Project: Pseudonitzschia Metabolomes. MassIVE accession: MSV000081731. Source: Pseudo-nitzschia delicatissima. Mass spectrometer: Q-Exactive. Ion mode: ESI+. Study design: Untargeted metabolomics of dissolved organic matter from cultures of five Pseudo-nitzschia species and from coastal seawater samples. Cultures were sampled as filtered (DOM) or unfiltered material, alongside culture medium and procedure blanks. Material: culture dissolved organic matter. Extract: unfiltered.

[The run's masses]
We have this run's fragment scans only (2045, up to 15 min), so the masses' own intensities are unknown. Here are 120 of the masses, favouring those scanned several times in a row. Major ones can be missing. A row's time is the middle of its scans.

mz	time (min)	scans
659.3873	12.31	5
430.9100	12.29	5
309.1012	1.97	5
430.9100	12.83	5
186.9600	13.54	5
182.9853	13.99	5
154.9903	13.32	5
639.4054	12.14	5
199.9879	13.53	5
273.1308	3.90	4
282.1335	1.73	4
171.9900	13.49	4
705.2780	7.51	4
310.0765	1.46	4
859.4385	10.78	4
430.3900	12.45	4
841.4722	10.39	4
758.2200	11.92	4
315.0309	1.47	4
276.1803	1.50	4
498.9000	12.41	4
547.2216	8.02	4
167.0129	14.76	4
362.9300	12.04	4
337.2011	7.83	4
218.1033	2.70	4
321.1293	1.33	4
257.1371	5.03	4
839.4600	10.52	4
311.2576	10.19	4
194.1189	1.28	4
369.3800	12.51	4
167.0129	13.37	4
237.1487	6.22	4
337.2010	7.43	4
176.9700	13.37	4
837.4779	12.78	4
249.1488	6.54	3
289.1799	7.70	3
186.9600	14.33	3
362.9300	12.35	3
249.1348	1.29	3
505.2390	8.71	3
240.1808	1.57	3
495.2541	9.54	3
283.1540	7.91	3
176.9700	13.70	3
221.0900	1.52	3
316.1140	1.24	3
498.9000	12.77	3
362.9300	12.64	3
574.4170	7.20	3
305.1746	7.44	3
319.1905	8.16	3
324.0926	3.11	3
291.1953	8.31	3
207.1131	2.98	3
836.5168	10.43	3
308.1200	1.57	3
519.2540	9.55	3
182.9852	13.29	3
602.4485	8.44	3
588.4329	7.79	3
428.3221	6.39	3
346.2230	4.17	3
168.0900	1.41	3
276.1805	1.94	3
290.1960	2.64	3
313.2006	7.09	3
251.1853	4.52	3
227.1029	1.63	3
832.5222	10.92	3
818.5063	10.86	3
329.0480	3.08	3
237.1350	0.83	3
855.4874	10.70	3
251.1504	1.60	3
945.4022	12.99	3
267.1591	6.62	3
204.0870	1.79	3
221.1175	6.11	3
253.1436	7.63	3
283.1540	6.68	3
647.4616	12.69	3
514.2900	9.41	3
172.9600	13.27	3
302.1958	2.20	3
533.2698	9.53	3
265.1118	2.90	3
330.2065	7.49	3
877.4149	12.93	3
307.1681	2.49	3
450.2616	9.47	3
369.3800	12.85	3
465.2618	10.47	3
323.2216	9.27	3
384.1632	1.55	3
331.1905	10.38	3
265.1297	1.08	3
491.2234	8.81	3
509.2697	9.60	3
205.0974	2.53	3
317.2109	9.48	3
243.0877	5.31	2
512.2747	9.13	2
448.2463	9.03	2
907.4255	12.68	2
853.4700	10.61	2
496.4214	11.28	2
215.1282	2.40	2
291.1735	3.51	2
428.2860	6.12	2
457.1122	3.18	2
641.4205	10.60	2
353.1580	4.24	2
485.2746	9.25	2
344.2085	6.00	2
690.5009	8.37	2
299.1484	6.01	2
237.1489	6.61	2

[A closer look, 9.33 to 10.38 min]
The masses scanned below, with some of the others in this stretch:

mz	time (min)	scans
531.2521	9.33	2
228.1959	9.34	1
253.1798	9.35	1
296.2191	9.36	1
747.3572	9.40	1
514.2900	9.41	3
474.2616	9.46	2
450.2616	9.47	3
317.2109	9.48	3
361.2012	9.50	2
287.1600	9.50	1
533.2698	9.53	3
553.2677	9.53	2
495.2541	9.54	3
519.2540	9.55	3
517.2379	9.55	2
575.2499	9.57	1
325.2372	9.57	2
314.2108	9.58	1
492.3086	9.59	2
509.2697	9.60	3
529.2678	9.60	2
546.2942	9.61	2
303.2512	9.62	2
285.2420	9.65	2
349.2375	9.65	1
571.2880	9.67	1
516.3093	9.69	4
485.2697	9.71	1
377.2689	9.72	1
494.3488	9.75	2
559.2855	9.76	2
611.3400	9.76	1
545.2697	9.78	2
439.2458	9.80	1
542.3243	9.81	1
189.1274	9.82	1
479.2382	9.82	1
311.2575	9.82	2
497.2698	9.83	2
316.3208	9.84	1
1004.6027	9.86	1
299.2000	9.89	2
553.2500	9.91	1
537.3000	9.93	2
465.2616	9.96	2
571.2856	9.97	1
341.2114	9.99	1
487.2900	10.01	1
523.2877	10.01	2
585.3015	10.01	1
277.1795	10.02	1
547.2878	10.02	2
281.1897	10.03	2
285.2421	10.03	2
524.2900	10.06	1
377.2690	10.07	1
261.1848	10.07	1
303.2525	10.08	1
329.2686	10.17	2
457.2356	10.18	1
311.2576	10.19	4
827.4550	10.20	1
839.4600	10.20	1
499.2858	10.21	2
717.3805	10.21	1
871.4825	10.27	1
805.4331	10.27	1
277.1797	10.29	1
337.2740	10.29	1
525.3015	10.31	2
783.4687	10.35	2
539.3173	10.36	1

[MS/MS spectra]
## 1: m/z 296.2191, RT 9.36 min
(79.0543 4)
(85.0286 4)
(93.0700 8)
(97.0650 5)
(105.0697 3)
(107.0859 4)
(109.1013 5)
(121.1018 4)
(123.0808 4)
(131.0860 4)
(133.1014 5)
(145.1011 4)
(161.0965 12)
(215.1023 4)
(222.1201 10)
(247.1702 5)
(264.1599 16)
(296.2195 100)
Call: Small ions: 93.0700 C7H9+, 85.0286 C4H5O2+, 79.0543 C6H7+. No confident formula. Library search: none.

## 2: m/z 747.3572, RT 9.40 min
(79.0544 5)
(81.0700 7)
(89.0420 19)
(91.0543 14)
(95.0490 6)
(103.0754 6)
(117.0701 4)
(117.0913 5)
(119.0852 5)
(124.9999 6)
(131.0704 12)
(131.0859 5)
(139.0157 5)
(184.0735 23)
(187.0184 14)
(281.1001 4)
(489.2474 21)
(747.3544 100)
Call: Small ions: 131.0859 C10H11+, 131.0704 C6H11O3+, 119.0852 C9H11+, 117.0913 C6H13O2+, 117.0701 C9H9+, 103.0754 C5H11O2+, 95.0490 C6H7O+, 91.0543 C7H7+, 81.0700 C6H9+, 79.0544 C6H7+. Often a marker: 91.0543 (benzyl or tropylium); isomers are possible. No confident formula. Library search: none.

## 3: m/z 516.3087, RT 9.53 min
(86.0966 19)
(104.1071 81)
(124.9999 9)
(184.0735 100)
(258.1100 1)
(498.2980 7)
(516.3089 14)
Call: Fragments are those of a lysophosphatidylcholine. Mass fits LPC 18:4, C26H46NO7P, as [M+H]+.
Peak formulas, by exact mass:
m/z 516.3089 C26H47NO7P+ precursor
m/z 498.2980 C26H45NO6P+ loss of H2O
m/z 184.0735 C5H15NO4P+
m/z 124.9999 C2H6O4P+
m/z 104.1071 C5H14NO+
m/z 86.0966 C5H12N+

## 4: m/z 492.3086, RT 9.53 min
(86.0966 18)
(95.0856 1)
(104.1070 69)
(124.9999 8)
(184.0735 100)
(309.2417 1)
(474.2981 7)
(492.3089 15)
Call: LPC 16:2, C24H46NO7P, [M+H]+; lysophosphatidylcholine by its class-specific fragments.
Peak formulas, by exact mass:
m/z 492.3089 C24H47NO7P+ precursor
m/z 474.2981 C24H45NO6P+ loss of H2O
m/z 184.0735 C5H15NO4P+
m/z 124.9999 C2H6O4P+
m/z 104.1070 C5H14NO+
m/z 86.0966 C5H12N+

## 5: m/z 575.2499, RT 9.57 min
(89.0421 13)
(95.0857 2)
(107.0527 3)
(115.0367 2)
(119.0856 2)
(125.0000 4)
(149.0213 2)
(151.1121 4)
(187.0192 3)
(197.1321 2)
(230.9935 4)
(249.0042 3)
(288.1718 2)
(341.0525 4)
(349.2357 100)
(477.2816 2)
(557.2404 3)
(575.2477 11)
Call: C25H44NaO11S+; most likely C25H44O11S as [M+Na]+. No structure assigned. Another ion of the same compound would help confirm this. Estimated probability 0.74.
Peak formulas, by exact mass:
m/z 575.2477 C25H44NaO11S+ precursor
m/z 349.2357 C19H34NaO4+
m/z 89.0421 C4H9S+

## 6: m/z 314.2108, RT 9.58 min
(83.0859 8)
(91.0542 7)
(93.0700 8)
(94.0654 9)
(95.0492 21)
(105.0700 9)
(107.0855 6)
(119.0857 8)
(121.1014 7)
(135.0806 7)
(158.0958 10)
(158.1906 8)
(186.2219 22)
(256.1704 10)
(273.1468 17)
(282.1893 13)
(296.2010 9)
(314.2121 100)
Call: Best ion formula, uncertain: C20H28NO2+. Another ion of the same compound would help confirm this. Estimated probability 0.54.
Peak formulas, by exact mass:
m/z 314.2121 C20H28NO2+ precursor
m/z 296.2010 C20H26NO+ loss of H2O
m/z 256.1704 C17H22NO+ loss of C3H6O
m/z 158.0958 C11H12N+
m/z 135.0806 C9H11O+
m/z 121.1014 C9H13+
m/z 119.0857 C9H11+
m/z 107.0855 C8H11+
m/z 105.0700 C8H9+
m/z 95.0492 C6H7O+
m/z 94.0654 C6H8N+
m/z 93.0700 C7H9+
m/z 91.0542 C7H7+
m/z 83.0859 C6H11+

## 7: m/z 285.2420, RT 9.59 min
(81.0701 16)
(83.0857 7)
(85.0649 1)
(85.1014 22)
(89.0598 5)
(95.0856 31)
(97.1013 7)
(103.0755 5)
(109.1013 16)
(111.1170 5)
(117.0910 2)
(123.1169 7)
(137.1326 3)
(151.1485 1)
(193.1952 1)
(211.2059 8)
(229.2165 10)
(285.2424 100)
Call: The ion is C17H33O3+. Estimated probability 1.00.
Peak formulas, by exact mass:
m/z 285.2424 C17H33O3+ precursor
m/z 229.2165 C14H29O2+ loss of C3H4O
m/z 211.2059 C14H27O+ loss of C3H6O2
m/z 137.1326 C10H17+
m/z 123.1169 C9H15+
m/z 117.0910 C6H13O2+
m/z 111.1170 C8H15+
m/z 109.1013 C8H13+
m/z 103.0755 C5H11O2+
m/z 97.1013 C7H13+
m/z 95.0856 C7H11+
m/z 85.1014 C6H13+
m/z 83.0857 C6H11+
m/z 81.0701 C6H9+

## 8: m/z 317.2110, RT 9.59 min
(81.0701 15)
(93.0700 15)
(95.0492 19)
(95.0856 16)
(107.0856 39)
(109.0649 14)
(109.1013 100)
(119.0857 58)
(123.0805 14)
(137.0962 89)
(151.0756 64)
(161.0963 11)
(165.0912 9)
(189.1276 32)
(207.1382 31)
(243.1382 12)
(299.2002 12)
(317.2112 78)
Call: The ion is C20H29O3+. Estimated probability 1.00.
Peak formulas, by exact mass:
m/z 317.2112 C20H29O3+ precursor
m/z 299.2002 C20H27O2+ loss of H2O
m/z 243.1382 C16H19O2+ loss of C4H10O
m/z 207.1382 C13H19O2+
m/z 189.1276 C13H17O+
m/z 165.0912 C10H13O2+
m/z 161.0963 C11H13O+
m/z 151.0756 C9H11O2+
m/z 137.0962 C9H13O+
m/z 123.0805 C8H11O+
m/z 119.0857 C9H11+
m/z 109.1013 C8H13+
m/z 109.0649 C7H9O+
m/z 107.0856 C8H11+
m/z 95.0856 C7H11+
m/z 95.0492 C6H7O+
m/z 93.0700 C7H9+
m/z 81.0701 C6H9+

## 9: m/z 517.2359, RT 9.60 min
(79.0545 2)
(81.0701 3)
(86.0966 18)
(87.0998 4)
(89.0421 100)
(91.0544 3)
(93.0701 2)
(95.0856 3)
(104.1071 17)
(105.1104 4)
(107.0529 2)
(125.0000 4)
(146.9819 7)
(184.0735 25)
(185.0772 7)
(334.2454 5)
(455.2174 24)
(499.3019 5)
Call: Small ions: 104.1071 C5H14NO+, 86.0966 C5H12N+. Often a marker: 104.1071 (choline); isomers are possible. No confident formula. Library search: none.

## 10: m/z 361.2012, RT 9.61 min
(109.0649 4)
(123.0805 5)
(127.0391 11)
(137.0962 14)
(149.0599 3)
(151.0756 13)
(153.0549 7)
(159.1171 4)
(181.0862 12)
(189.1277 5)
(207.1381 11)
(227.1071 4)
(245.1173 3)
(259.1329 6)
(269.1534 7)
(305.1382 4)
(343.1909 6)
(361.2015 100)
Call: The ion is C21H29O5+. Estimated probability 1.00.
Peak formulas, by exact mass:
m/z 361.2015 C21H29O5+ precursor
m/z 343.1909 C21H27O4+ loss of H2O
m/z 305.1382 C17H21O5+ loss of C4H8
m/z 269.1534 C18H21O2+ loss of C3H8O3
m/z 259.1329 C16H19O3+
m/z 245.1173 C15H17O3+
m/z 227.1071 C15H15O2+
m/z 207.1381 C13H19O2+
m/z 189.1277 C13H17O+
m/z 181.0862 C10H13O3+
m/z 159.1171 C12H15+
m/z 153.0549 C8H9O3+
m/z 151.0756 C9H11O2+
m/z 149.0599 C9H9O2+
m/z 137.0962 C9H13O+
m/z 127.0391 C6H7O3+
m/z 123.0805 C8H11O+
m/z 109.0649 C7H9O+

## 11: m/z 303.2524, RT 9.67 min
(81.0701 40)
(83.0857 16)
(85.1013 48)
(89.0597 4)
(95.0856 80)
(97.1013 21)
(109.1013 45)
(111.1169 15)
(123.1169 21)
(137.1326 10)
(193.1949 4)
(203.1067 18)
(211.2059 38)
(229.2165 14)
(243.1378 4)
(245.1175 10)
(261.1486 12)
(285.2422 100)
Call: Level 3: C17H34O4 | [M+H]+ | MG 14:0 or isomer. Branching and the place of the chain on the backbone are not determined. Class: monoacylglycerol.
Peak formulas, by exact mass:
m/z 285.2422 C17H33O3+ loss of H2O
m/z 229.2165 C14H29O2+ loss of C3H6O2
m/z 211.2059 C14H27O+ loss of C3H8O3
m/z 193.1949 C14H25+
m/z 137.1326 C10H17+
m/z 123.1169 C9H15+
m/z 111.1169 C8H15+
m/z 109.1013 C8H13+
m/z 97.1013 C7H13+
m/z 95.0856 C7H11+
m/z 85.1013 C6H13+
m/z 83.0857 C6H11+
m/z 81.0701 C6H9+

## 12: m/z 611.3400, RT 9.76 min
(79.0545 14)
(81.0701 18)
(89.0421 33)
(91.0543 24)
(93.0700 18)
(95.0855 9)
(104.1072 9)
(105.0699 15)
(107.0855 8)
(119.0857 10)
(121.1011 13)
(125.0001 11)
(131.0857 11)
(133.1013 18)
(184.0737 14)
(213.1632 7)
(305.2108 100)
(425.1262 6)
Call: Small ions: 133.1013 C10H13+, 131.0857 C10H11+, 121.1011 C9H13+, 119.0857 C9H11+, 107.0855 C8H11+, 105.0699 C8H9+, 104.1072 C5H14NO+, 95.0855 C7H11+, 93.0700 C7H9+, 91.0543 C7H7+, 81.0701 C6H9+, 79.0545 C6H7+. Often a marker: 91.0543 (benzyl or tropylium); isomers are possible. No confident formula. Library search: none.

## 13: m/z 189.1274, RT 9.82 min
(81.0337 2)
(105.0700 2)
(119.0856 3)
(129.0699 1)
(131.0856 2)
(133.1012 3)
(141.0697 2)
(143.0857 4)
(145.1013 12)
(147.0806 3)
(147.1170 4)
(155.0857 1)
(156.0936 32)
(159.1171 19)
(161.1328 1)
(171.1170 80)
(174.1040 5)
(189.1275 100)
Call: The ion is C13H17O+. Estimated probability 1.00.
Peak formulas, by exact mass:
m/z 189.1275 C13H17O+ precursor
m/z 171.1170 C13H15+ loss of H2O
m/z 159.1171 C12H15+ loss of CH2O
m/z 156.0936 C12H12+•
m/z 147.1170 C11H15+ loss of C2H2O
m/z 147.0806 C10H11O+ loss of C3H6
m/z 145.1013 C11H13+ loss of C2H4O
m/z 143.0857 C11H11+ loss of C2H6O

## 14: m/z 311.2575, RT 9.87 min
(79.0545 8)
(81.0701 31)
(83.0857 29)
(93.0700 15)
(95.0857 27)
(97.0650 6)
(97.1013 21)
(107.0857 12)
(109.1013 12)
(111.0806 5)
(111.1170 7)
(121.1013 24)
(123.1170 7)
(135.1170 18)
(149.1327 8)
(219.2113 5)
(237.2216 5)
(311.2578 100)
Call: The ion is C19H35O3+. Estimated probability 1.00. Class: Glycerolipids. Possibly formed in the source.
Peak formulas, by exact mass:
m/z 311.2578 C19H35O3+ precursor
m/z 237.2216 C16H29O+ loss of C3H6O2
m/z 219.2113 C16H27+ loss of C3H8O3
m/z 149.1327 C11H17+
m/z 135.1170 C10H15+
m/z 123.1170 C9H15+
m/z 121.1013 C9H13+
m/z 111.1170 C8H15+
m/z 111.0806 C7H11O+
m/z 109.1013 C8H13+
m/z 107.0857 C8H11+
m/z 97.1013 C7H13+
m/z 97.0650 C6H9O+
m/z 95.0857 C7H11+
m/z 93.0700 C7H9+
m/z 83.0857 C6H11+
m/z 81.0701 C6H9+
m/z 79.0545 C6H7+

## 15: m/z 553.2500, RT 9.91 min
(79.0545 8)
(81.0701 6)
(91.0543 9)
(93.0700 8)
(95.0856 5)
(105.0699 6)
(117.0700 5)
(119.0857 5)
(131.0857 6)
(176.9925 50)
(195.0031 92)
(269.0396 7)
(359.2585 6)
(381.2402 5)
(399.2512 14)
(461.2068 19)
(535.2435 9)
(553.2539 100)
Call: Small ions: 131.0857 C10H11+, 119.0857 C9H11+, 117.0700 C9H9+, 105.0699 C8H9+, 95.0856 C7H11+, 93.0700 C7H9+, 91.0543 C7H7+, 81.0701 C6H9+, 79.0545 C6H7+. No confident formula. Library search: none.

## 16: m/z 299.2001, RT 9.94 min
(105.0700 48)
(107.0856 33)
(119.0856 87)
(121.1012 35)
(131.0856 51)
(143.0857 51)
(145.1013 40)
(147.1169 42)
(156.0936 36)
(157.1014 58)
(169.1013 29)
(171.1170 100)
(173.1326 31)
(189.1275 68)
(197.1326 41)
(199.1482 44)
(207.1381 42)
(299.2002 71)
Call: The ion is C20H27O2+. Estimated probability 1.00.
Peak formulas, by exact mass:
m/z 299.2002 C20H27O2+ precursor
m/z 207.1381 C13H19O2+ loss of C7H8
m/z 199.1482 C15H19+
m/z 197.1326 C15H17+
m/z 189.1275 C13H17O+
m/z 173.1326 C13H17+
m/z 171.1170 C13H15+
m/z 169.1013 C13H13+
m/z 157.1014 C12H13+
m/z 156.0936 C12H12+•
m/z 147.1169 C11H15+
m/z 145.1013 C11H13+
m/z 143.0857 C11H11+
m/z 131.0856 C10H11+
m/z 121.1012 C9H13+
m/z 119.0856 C9H11+
m/z 107.0856 C8H11+
m/z 105.0700 C8H9+

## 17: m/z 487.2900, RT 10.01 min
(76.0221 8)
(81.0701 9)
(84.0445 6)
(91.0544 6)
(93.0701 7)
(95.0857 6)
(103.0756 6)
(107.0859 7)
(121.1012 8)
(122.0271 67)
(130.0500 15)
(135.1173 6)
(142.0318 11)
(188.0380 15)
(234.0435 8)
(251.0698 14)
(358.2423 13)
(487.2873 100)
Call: Small ions: 135.1173 C10H15+, 130.0500 C5H8NO3+, 121.1012 C9H13+, 107.0859 C8H11+, 103.0756 C5H11O2+, 95.0857 C7H11+, 93.0701 C7H9+, 91.0544 C7H7+, 84.0445 C4H6NO+, 81.0701 C6H9+. No confident formula. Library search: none.

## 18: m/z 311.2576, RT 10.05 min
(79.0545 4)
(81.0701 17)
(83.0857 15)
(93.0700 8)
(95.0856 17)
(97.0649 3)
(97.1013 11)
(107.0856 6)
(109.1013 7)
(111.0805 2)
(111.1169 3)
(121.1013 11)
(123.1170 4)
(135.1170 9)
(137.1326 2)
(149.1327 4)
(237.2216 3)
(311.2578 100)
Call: The ion is C19H35O3+. Estimated probability 1.00.
Peak formulas, by exact mass:
m/z 311.2578 C19H35O3+ precursor
m/z 237.2216 C16H29O+ loss of C3H6O2
m/z 149.1327 C11H17+
m/z 137.1326 C10H17+
m/z 135.1170 C10H15+
m/z 123.1170 C9H15+
m/z 121.1013 C9H13+
m/z 111.1169 C8H15+
m/z 111.0805 C7H11O+
m/z 109.1013 C8H13+
m/z 107.0856 C8H11+
m/z 97.1013 C7H13+
m/z 97.0649 C6H9O+
m/z 95.0856 C7H11+
m/z 93.0700 C7H9+
m/z 83.0857 C6H11+
m/z 81.0701 C6H9+
m/z 79.0545 C6H7+

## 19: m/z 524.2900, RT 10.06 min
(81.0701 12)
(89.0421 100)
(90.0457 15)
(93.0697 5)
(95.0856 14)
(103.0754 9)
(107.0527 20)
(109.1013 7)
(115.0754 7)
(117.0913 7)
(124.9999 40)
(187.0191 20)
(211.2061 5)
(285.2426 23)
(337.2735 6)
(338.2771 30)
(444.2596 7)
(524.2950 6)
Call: Small ions: 117.0913 C6H13O2+, 115.0754 C6H11O2+, 109.1013 C8H13+, 103.0754 C5H11O2+, 95.0856 C7H11+, 93.0697 C7H9+, 81.0701 C6H9+. No confident formula. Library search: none.

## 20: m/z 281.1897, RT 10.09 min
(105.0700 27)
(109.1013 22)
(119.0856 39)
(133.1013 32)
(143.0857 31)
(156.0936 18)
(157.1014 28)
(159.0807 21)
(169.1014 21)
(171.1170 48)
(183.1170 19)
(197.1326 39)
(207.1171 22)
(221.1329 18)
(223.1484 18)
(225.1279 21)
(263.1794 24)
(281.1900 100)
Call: The ion is C20H25O+. Estimated probability 1.00.
Peak formulas, by exact mass:
m/z 281.1900 C20H25O+ precursor
m/z 263.1794 C20H23+ loss of H2O
m/z 225.1279 C16H17O+ loss of C4H8
m/z 223.1484 C17H19+ loss of C3H6O
m/z 221.1329 C17H17+ loss of C3H8O
m/z 207.1171 C16H15+ loss of C4H10O
m/z 197.1326 C15H17+ loss of C5H8O
m/z 183.1170 C14H15+ loss of C6H10O
m/z 171.1170 C13H15+
m/z 169.1014 C13H13+
m/z 159.0807 C11H11O+
m/z 157.1014 C12H13+
m/z 156.0936 C12H12+•
m/z 143.0857 C11H11+
m/z 133.1013 C10H13+
m/z 119.0856 C9H11+
m/z 109.1013 C8H13+
m/z 105.0700 C8H9+

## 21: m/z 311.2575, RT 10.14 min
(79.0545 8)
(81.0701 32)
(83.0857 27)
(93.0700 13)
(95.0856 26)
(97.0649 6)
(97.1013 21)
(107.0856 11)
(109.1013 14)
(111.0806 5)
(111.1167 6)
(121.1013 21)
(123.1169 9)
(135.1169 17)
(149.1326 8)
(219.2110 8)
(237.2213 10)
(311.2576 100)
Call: The ion is C19H35O3+. Estimated probability 1.00. Class: Glycerolipids.
Peak formulas, by exact mass:
m/z 311.2576 C19H35O3+ precursor
m/z 237.2213 C16H29O+ loss of C3H6O2
m/z 219.2110 C16H27+ loss of C3H8O3
m/z 149.1326 C11H17+
m/z 135.1169 C10H15+
m/z 123.1169 C9H15+
m/z 121.1013 C9H13+
m/z 111.1167 C8H15+
m/z 111.0806 C7H11O+
m/z 109.1013 C8H13+
m/z 107.0856 C8H11+
m/z 97.1013 C7H13+
m/z 97.0649 C6H9O+
m/z 95.0856 C7H11+
m/z 93.0700 C7H9+
m/z 83.0857 C6H11+
m/z 81.0701 C6H9+
m/z 79.0545 C6H7+

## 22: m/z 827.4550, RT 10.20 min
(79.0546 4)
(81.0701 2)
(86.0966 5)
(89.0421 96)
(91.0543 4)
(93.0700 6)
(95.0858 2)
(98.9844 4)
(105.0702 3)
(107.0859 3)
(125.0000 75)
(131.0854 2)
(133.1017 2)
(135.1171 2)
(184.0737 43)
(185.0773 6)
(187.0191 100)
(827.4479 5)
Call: Small ions: 93.0700 C7H9+, 86.0966 C5H12N+. No confident formula. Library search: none.

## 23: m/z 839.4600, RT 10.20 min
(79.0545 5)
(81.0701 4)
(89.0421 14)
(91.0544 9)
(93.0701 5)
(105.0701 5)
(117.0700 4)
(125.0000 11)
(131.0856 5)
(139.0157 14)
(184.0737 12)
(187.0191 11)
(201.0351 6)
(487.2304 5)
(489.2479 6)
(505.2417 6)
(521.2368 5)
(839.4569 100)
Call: Small ions: 131.0856 C10H11+, 117.0700 C9H9+, 105.0701 C8H9+, 93.0701 C7H9+, 91.0544 C7H7+, 81.0701 C6H9+, 79.0545 C6H7+. Often a marker: 91.0544 (benzyl or tropylium); isomers are possible. No confident formula. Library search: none.

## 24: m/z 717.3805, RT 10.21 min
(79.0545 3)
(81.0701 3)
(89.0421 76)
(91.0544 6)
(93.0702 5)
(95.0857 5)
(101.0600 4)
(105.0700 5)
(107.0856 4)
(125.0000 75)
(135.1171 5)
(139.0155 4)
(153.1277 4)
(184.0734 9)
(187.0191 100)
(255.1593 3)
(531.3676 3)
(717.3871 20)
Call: Small ions: 135.1171 C10H15+, 105.0700 C8H9+, 91.0544 C7H7+. No confident formula. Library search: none.

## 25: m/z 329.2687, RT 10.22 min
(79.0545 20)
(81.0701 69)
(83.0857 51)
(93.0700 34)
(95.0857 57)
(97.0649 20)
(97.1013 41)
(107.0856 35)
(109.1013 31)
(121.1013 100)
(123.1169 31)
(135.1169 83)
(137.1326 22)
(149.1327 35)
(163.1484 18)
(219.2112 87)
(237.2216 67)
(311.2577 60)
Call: The ion is C19H37O4+. Estimated probability 1.00. Class: Glycerolipids.
Peak formulas, by exact mass:
m/z 311.2577 C19H35O3+ loss of H2O
m/z 237.2216 C16H29O+ loss of C3H8O3
m/z 219.2112 C16H27+
m/z 163.1484 C12H19+
m/z 149.1327 C11H17+
m/z 137.1326 C10H17+
m/z 135.1169 C10H15+
m/z 123.1169 C9H15+
m/z 121.1013 C9H13+
m/z 109.1013 C8H13+
m/z 107.0856 C8H11+
m/z 97.1013 C7H13+
m/z 97.0649 C6H9O+
m/z 95.0857 C7H11+
m/z 93.0700 C7H9+
m/z 83.0857 C6H11+
m/z 81.0701 C6H9+
m/z 79.0545 C6H7+

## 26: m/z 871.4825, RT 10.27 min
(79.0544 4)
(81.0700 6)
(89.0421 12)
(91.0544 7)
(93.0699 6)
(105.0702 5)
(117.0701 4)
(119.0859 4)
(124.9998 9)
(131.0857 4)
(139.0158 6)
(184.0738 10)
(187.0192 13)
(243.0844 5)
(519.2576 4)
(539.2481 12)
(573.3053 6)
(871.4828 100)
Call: Small ions: 131.0857 C10H11+, 119.0859 C9H11+, 117.0701 C9H9+, 105.0702 C8H9+, 93.0699 C7H9+, 91.0544 C7H7+, 81.0700 C6H9+, 79.0544 C6H7+. Often a marker: 91.0544 (benzyl or tropylium); isomers are possible. No confident formula. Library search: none.

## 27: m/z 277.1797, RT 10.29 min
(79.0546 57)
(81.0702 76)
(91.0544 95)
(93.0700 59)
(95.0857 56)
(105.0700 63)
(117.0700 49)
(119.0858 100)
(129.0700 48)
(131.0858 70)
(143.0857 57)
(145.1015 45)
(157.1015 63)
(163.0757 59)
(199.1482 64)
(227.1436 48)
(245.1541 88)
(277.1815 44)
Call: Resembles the [M+H-H2O]+ spectrum of 12,15-dihydroxy-7-methyl-8-oxabicyclo[11.3.0]hexadeca-2,10-dien-9-one (CC1CCCC=CC2CC(O)CC2C(O)C=CC(=O)O1, m/z 263.1642); the precursor differs by +CH2. 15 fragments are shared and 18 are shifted. Ion formula C17H25O3+. The link is tentative.
Peak formulas, by exact mass:
m/z 277.1815 C17H25O3+ precursor
m/z 245.1541 C16H21O2+ loss of CH4O
m/z 227.1436 C16H19O+
m/z 199.1482 C15H19+ loss of C2H6O3
m/z 163.0757 C10H11O2+
m/z 157.1015 C12H13+
m/z 145.1015 C11H13+
m/z 143.0857 C11H11+
m/z 131.0858 C10H11+
m/z 129.0700 C10H9+
m/z 119.0858 C9H11+
m/z 117.0700 C9H9+
m/z 105.0700 C8H9+
m/z 95.0857 C7H11+
m/z 93.0700 C7H9+
m/z 91.0544 C7H7+
m/z 81.0702 C6H9+
m/z 79.0546 C6H7+

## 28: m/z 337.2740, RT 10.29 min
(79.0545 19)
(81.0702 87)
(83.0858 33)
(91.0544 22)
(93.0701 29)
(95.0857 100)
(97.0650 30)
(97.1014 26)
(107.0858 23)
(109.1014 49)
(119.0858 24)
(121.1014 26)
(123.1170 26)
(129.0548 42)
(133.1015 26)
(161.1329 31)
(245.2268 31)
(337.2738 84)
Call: The ion is C21H37O3+. Estimated probability 1.00.
Peak formulas, by exact mass:
m/z 337.2738 C21H37O3+ precursor
m/z 245.2268 C18H29+ loss of C3H8O3
m/z 161.1329 C12H17+
m/z 133.1015 C10H13+
m/z 129.0548 C6H9O3+
m/z 123.1170 C9H15+
m/z 121.1014 C9H13+
m/z 119.0858 C9H11+
m/z 109.1014 C8H13+
m/z 107.0858 C8H11+
m/z 97.1014 C7H13+
m/z 97.0650 C6H9O+
m/z 95.0857 C7H11+
m/z 93.0701 C7H9+
m/z 91.0544 C7H7+
m/z 83.0858 C6H11+
m/z 81.0702 C6H9+
m/z 79.0545 C6H7+

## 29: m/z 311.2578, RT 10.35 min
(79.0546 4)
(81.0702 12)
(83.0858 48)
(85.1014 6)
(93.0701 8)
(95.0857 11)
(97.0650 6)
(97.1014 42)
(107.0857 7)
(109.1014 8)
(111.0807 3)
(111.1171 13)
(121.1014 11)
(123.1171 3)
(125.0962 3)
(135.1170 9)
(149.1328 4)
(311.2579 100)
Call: The ion is C19H35O3+. Estimated probability 1.00. Class: Glycerolipids.
Peak formulas, by exact mass:
m/z 311.2579 C19H35O3+ precursor
m/z 149.1328 C11H17+
m/z 135.1170 C10H15+
m/z 125.0962 C8H13O+
m/z 123.1171 C9H15+
m/z 121.1014 C9H13+
m/z 111.1171 C8H15+
m/z 111.0807 C7H11O+
m/z 109.1014 C8H13+
m/z 107.0857 C8H11+
m/z 97.1014 C7H13+
m/z 97.0650 C6H9O+
m/z 95.0857 C7H11+
m/z 93.0701 C7H9+
m/z 85.1014 C6H13+
m/z 83.0858 C6H11+
m/z 81.0702 C6H9+
m/z 79.0546 C6H7+

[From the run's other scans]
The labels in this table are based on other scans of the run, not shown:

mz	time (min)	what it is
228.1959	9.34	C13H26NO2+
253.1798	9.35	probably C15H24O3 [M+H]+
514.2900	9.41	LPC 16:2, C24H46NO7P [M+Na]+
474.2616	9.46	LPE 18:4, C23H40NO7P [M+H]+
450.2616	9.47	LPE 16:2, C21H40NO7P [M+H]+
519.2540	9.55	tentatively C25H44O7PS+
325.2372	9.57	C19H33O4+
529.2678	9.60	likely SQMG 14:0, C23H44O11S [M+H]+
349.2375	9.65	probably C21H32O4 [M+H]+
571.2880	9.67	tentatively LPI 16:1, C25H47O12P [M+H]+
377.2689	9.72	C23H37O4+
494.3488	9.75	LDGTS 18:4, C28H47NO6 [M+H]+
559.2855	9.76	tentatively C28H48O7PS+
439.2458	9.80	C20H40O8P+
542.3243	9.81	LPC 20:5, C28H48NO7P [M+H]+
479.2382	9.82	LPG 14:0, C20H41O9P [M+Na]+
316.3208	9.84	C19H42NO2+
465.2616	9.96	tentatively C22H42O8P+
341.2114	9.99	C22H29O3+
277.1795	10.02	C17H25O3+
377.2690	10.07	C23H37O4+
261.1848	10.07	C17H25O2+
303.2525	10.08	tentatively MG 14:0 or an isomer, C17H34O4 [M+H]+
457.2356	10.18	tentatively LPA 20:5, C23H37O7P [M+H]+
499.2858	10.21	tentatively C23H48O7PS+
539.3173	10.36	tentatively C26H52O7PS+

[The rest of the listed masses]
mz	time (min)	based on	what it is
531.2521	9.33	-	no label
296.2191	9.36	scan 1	no label
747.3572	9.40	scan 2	no label
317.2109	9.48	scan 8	C20H29O3+
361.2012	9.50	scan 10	C21H29O5+
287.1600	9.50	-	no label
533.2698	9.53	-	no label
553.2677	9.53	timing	probably [M+H]+ of the molecule that gives 575.2499 (C25H44O11S)
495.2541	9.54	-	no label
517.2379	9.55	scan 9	no label
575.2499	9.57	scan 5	probably C25H44O11S [M+Na]+
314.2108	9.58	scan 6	tentatively C20H28NO2+
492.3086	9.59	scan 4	LPC 16:2, C24H46NO7P [M+H]+
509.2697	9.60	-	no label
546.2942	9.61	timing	probably [M+NH4]+ of the molecule that gives 529.2678 (likely SQMG 14:0)
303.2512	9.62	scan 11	tentatively MG 14:0 or an isomer, C17H34O4 [M+H]+
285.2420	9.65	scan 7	C17H33O3+
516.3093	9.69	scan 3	LPC 18:4, C26H46NO7P [M+H]+
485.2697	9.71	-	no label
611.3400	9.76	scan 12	no label
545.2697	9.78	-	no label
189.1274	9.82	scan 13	C13H17O+
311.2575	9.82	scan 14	C19H35O3+
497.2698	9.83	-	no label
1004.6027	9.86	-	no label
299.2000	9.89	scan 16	C20H27O2+
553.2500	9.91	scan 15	no label
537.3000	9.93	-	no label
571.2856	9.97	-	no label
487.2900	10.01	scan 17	no label
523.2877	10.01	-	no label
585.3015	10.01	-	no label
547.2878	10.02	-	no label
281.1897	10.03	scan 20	C20H25O+
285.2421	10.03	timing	probably [M+H-H2O]+ of the molecule that gives 303.2525 (tentatively MG 14:0 or an isomer)
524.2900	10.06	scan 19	no label
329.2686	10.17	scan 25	C19H37O4+
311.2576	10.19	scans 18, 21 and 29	C19H35O3+
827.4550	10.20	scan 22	no label
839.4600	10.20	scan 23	no label
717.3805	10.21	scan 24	no label
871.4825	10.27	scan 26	no label
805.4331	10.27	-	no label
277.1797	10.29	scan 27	C17H25O3+
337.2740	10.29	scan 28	C21H37O3+
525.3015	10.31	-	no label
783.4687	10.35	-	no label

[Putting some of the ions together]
- At 9.57 min, 2 masses probably come from one molecule, C25H44O11S: 575.2499 [M+Na]+ and 553.2677 [M+H]+.
- At 9.60 min, 2 masses probably come from one molecule, likely SQMG 14:0 (C23H44O11S): 529.2678 [M+H]+ and 546.2942 [M+NH4]+.
- At 10.08 min, 2 masses probably come from one molecule, tentatively MG 14:0 or an isomer (C17H34O4): 303.2525 [M+H]+ and 285.2421 [M+H-H2O]+.